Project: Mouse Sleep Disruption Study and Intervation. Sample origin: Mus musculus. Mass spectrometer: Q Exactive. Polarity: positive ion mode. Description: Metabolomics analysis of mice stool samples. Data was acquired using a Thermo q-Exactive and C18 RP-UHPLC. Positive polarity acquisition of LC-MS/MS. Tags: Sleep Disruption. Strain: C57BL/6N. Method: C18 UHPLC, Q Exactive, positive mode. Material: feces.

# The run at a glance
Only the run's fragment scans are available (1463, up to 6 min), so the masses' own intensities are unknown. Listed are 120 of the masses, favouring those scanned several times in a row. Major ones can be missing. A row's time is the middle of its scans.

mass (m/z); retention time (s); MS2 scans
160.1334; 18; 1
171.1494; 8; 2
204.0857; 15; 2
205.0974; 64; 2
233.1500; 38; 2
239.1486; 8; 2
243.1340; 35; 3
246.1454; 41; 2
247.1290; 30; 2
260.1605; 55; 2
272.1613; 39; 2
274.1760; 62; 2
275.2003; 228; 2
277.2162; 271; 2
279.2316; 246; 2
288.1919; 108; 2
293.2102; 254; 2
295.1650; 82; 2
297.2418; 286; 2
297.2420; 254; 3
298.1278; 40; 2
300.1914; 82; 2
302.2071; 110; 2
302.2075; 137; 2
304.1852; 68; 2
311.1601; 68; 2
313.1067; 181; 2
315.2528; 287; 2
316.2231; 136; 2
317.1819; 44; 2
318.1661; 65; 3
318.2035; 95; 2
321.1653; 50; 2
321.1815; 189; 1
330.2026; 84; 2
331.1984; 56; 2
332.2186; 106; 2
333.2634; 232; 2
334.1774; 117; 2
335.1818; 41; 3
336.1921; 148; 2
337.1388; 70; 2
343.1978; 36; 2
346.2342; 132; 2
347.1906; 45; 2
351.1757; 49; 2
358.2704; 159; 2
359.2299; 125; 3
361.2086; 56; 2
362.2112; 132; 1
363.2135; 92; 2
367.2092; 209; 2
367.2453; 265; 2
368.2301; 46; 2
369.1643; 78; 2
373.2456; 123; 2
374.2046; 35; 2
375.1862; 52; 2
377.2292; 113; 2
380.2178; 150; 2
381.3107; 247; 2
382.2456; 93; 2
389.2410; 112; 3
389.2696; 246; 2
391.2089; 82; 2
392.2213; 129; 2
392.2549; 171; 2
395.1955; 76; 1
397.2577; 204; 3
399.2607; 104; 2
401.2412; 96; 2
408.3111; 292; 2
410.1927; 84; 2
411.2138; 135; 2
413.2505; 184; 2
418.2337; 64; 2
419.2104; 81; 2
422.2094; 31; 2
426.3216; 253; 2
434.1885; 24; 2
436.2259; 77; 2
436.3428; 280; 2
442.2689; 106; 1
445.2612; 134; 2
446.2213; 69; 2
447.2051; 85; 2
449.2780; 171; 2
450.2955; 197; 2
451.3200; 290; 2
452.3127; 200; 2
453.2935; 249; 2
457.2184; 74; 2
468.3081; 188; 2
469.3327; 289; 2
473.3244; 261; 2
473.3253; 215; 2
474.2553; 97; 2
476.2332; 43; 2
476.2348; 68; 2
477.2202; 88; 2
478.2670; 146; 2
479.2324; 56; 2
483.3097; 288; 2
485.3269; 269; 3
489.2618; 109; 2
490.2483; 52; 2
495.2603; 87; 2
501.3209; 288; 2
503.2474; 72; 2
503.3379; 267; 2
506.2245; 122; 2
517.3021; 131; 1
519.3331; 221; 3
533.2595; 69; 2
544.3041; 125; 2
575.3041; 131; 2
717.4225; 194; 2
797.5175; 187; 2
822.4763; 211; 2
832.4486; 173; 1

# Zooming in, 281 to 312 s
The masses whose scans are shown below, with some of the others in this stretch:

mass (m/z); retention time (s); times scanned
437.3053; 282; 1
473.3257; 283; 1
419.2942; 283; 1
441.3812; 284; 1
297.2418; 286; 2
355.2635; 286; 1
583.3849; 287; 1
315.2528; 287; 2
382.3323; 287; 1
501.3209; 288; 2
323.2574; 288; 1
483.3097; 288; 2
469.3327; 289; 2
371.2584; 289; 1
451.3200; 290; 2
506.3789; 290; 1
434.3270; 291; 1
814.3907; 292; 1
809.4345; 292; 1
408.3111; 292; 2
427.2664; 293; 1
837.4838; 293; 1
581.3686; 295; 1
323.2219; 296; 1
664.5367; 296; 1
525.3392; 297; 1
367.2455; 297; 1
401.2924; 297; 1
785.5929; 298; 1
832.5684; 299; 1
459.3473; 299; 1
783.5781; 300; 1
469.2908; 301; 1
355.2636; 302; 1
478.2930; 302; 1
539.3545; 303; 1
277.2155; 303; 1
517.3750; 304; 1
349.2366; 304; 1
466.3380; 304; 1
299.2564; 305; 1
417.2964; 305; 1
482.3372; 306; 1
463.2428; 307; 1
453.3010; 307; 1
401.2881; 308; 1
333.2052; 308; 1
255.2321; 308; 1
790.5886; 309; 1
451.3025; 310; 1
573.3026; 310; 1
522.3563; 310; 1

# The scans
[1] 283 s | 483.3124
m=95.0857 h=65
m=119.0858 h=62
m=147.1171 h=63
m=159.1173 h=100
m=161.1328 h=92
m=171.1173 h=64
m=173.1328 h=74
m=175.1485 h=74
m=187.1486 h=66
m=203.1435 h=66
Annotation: Level 3: related to the [M+H-H2O]+ ion of Arjungenin, CC1(C)CCC2(C(=O)O)CCC3(C)C(=CCC4C5(C)CC(O)C(O)C(C)(CO)C5CCC43C)C2C1O, with -H4 (-4.0313 Da). Ion formula C30H43O5+. The scaffold is a hypothesis.

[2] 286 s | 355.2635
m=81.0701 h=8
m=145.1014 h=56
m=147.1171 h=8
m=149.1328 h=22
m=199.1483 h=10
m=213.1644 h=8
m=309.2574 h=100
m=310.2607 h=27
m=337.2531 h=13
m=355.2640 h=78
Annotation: Ion formula C24H35O2+; adduct and structure open. Likely class: Steroids and steroid derivatives.

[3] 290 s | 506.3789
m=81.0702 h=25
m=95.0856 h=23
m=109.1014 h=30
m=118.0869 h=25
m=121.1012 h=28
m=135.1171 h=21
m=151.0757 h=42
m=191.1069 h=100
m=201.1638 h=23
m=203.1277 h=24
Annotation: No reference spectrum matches. No formula scored well. By mass alone: 121.1012 C9H13+, 118.0869 C5H12NO2+, 109.1014 C8H13+, 95.0856 C7H11+, 81.0702 C6H9+.

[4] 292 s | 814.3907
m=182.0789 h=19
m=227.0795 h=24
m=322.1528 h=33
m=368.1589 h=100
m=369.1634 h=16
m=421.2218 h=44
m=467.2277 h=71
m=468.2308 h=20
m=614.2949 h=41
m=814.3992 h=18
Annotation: Ion C44H53N7NaO7+, likely [M+Na]+ of C44H53N7O7; structure open.

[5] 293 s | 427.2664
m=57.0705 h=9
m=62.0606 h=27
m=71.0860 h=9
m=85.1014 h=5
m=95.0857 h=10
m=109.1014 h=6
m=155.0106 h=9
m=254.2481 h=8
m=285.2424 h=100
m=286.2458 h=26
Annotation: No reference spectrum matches. No formula scored well. By mass alone: 109.1014 C8H13+, 95.0857 C7H11+, 71.0860 C5H11+, 62.0606 C2H8NO+, 57.0705 C4H9+.

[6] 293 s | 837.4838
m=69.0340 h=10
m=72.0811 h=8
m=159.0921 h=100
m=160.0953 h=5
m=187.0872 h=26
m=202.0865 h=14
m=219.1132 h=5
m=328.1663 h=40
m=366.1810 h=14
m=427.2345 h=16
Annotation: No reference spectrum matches. No formula scored well. By mass alone: 159.0921 C10H11N2+, 72.0811 C4H10N+, 69.0340 C4H5O+. Often a marker: 159.0921 (tryptophan immonium); isomers are possible.

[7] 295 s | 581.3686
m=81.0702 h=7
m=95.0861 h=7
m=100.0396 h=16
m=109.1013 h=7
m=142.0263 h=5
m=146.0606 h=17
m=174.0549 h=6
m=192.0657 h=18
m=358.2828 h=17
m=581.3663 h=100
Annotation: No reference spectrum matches. No formula scored well. By mass alone: 109.1013 C8H13+, 100.0396 C4H6NO2+, 95.0861 C7H11+, 81.0702 C6H9+.

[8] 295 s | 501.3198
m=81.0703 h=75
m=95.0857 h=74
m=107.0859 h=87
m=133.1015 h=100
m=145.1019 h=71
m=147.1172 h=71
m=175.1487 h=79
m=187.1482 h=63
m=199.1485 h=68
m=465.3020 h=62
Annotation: Ion C30H45O6+, likely [M+H]+ of C30H44O6; structure open.

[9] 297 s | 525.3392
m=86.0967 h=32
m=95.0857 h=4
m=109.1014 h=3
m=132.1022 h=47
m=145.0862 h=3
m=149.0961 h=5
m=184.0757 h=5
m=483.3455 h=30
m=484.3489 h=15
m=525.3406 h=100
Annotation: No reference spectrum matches. No formula scored well. By mass alone: 145.0862 C7H13O3+, 132.1022 C6H14NO2+, 109.1014 C8H13+, 95.0857 C7H11+, 86.0967 C5H12N+.

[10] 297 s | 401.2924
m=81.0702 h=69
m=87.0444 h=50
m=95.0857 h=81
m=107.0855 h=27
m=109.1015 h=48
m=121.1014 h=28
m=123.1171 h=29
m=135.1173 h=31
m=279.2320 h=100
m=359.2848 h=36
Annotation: Ion formula probably C22H41O6+.

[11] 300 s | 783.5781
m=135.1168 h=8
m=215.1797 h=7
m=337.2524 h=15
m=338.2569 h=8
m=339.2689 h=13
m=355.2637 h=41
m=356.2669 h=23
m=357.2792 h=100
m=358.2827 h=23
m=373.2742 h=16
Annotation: Tentatively CC(CCC(=O)O)C1CCC2C3C(O)CC4CC(OC(=O)CCC(C)C5CCC6C7C(O)CC8CC(O)CCC8(C)C7CC(O)C56C)CCC4(C)C3CCC12C or a related isomer (C48H78O8, [M+H]+).
Possible structures for C48H78O8 [M+H]+ (probability):
  CC(CCC(=O)O)C1CCC2C3C(O)CC4CC(OC(=O)CCC(C)C5CCC6C7C(O)CC8CC(O)CCC8(C)C7CC(O)C56C)CCC4(C)C3CCC12C (0.38)
  CC(CCC(=O)OC1CCC2(C)C(C1)CC(O)C1C2CC(O)C2(C)C(C(C)CCC(=O)O)CCC12)C1CCC2C3CCC4CC(O)CCC4(C)C3CC(O)C12C (0.10)
  CC(CCC(=O)OC1CCC2(C)C(C1)CC(O)C1C2CC(O)C2(C)C(C(C)CCC(=O)O)CCC12)C1CCC2C3C(O)CC4CC(O)CCC4(C)C3CCC12C (0.07)
  none of these (0.45)

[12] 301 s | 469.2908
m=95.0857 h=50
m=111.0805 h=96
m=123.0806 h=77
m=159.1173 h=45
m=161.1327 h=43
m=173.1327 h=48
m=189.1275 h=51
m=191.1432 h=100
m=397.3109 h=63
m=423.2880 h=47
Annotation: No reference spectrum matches. Formula candidates: C24H41N2O7+ 0.87. Top candidate: [M+H]+ of C24H40N2O7. By mass alone: 173.1327 C13H17+, 161.1327 C12H17+, 159.1173 C12H15+, 95.0857 C7H11+.

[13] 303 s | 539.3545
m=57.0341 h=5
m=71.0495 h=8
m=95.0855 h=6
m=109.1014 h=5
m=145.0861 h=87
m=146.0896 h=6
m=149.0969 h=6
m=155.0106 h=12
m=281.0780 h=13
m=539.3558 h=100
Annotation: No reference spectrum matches. No formula scored well. By mass alone: 149.0969 C10H13O+, 109.1014 C8H13+, 95.0855 C7H11+, 71.0495 C4H7O+, 57.0341 C3H5O+.

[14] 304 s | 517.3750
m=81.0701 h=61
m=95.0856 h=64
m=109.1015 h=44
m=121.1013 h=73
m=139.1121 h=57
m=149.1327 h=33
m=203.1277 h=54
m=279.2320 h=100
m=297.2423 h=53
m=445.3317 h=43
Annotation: Ion C28H53O8+, likely [M+H]+ of C28H52O8; structure open. Likely class: Fatty Acyls. A better scan would help confirm this.

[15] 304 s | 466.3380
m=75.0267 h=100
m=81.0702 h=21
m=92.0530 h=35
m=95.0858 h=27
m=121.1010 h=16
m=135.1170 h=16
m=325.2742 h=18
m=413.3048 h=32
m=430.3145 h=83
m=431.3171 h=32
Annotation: Ion C27H48NO3S+, likely [M+H]+ of C27H47NO3S; structure open. A better scan would help confirm this.
Possible structures for C27H47NO3S [M+H]+ (probability):
  CSCCNC(=O)CCC(C)C1CCC2C3CCC4CC(O)CCC4(C)C3CC(O)C12C (0.31)
  CSCCNC(=O)CCC(C)C1CCC2C3C(O)CC4CC(O)CCC4(C)C3CCC12C (0.14)
  none of these (0.55)

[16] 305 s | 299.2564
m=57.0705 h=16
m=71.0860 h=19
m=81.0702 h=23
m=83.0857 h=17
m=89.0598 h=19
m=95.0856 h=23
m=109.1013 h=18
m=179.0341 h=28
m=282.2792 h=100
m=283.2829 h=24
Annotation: Ion formula C18H35O3+; adduct and structure open.

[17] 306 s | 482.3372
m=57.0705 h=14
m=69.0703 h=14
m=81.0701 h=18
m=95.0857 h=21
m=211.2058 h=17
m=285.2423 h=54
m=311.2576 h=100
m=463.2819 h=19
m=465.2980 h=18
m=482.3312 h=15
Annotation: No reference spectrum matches. Formula candidates: C29H44N3O3+ 0.16. By mass alone: 95.0857 C7H11+, 81.0701 C6H9+, 69.0703 C5H9+, 57.0705 C4H9+.

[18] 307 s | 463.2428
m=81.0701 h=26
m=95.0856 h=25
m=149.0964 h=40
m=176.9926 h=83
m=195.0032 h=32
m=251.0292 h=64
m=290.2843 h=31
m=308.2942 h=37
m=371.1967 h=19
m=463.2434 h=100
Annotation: Likely the lipid LPG O-14:1 (C20H41O8P, [M+Na]+).

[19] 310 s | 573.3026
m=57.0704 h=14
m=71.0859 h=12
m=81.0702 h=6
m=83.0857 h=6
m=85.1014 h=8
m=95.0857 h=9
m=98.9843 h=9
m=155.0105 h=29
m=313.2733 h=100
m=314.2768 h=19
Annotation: Likely the lipid LPI 16:0 (C25H49O12P, [M+H]+).

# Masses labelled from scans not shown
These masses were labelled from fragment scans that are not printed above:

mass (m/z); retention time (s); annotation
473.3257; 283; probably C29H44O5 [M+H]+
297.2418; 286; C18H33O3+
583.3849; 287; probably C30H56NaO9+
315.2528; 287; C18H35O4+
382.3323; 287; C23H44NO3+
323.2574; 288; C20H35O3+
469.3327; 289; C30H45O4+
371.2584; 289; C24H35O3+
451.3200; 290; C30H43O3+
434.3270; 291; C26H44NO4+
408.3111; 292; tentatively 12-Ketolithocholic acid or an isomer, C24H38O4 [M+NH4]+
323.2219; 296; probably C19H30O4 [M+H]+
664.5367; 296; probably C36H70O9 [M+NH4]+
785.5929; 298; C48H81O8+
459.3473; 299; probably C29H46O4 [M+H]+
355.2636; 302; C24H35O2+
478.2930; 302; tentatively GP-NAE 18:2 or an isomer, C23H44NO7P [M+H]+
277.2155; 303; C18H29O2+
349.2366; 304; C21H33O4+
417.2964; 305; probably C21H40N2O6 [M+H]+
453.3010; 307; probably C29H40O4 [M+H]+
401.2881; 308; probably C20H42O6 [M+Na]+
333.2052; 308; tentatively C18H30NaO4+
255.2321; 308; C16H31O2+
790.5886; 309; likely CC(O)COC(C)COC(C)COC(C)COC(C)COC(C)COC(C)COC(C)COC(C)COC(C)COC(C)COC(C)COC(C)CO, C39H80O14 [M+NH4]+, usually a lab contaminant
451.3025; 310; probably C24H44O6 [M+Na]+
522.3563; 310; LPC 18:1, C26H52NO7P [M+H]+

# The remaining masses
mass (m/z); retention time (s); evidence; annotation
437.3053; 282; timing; probably [M+H-2H2O]+ of the molecule that gives 473.3257 (C29H44O5)
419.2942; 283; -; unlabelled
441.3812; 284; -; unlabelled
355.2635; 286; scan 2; C24H35O2+
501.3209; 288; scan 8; probably C30H44O6 [M+H]+
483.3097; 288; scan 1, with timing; probably [M+H-H2O]+ of the molecule that gives 501.3209 (C30H44O6)
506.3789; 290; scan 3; unlabelled
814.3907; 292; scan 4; probably C44H53N7O7 [M+Na]+
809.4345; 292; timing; probably [M+NH4]+ of the molecule that gives 814.3907 (C44H53N7O7)
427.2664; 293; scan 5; unlabelled
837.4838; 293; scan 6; unlabelled
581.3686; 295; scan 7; unlabelled
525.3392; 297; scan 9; unlabelled
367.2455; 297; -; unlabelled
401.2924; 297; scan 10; tentatively C22H41O6+
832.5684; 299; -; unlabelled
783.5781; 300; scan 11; tentatively CC(CCC(=O)O)C1CCC2C3C(O)CC4CC(OC(=O)CCC(C)C5CCC6C7C(O)CC8CC(O)CCC8(C)C7CC(O)C56C)CCC4(C)C3CCC12C or an isomer, C48H78O8 [M+H]+
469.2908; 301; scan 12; unlabelled
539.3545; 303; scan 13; unlabelled
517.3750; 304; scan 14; probably C28H52O8 [M+H]+
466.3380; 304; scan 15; probably C27H47NO3S [M+H]+
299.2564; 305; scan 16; C18H35O3+
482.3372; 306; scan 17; unlabelled
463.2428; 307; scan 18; likely LPG O-14:1, C20H41O8P [M+Na]+
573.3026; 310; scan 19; likely LPI 16:0, C25H49O12P [M+H]+

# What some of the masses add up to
- At 283 s, 2 masses probably come from one molecule, C29H44O5: 473.3257 [M+H]+ and 437.3053 [M+H-2H2O]+.
- At 288 s, 2 masses probably come from one molecule, C30H44O6: 501.3209 [M+H]+ and 483.3097 [M+H-H2O]+.
- At 292 s, 2 masses probably come from one molecule, C44H53N7O7: 814.3907 [M+Na]+ and 809.4345 [M+NH4]+.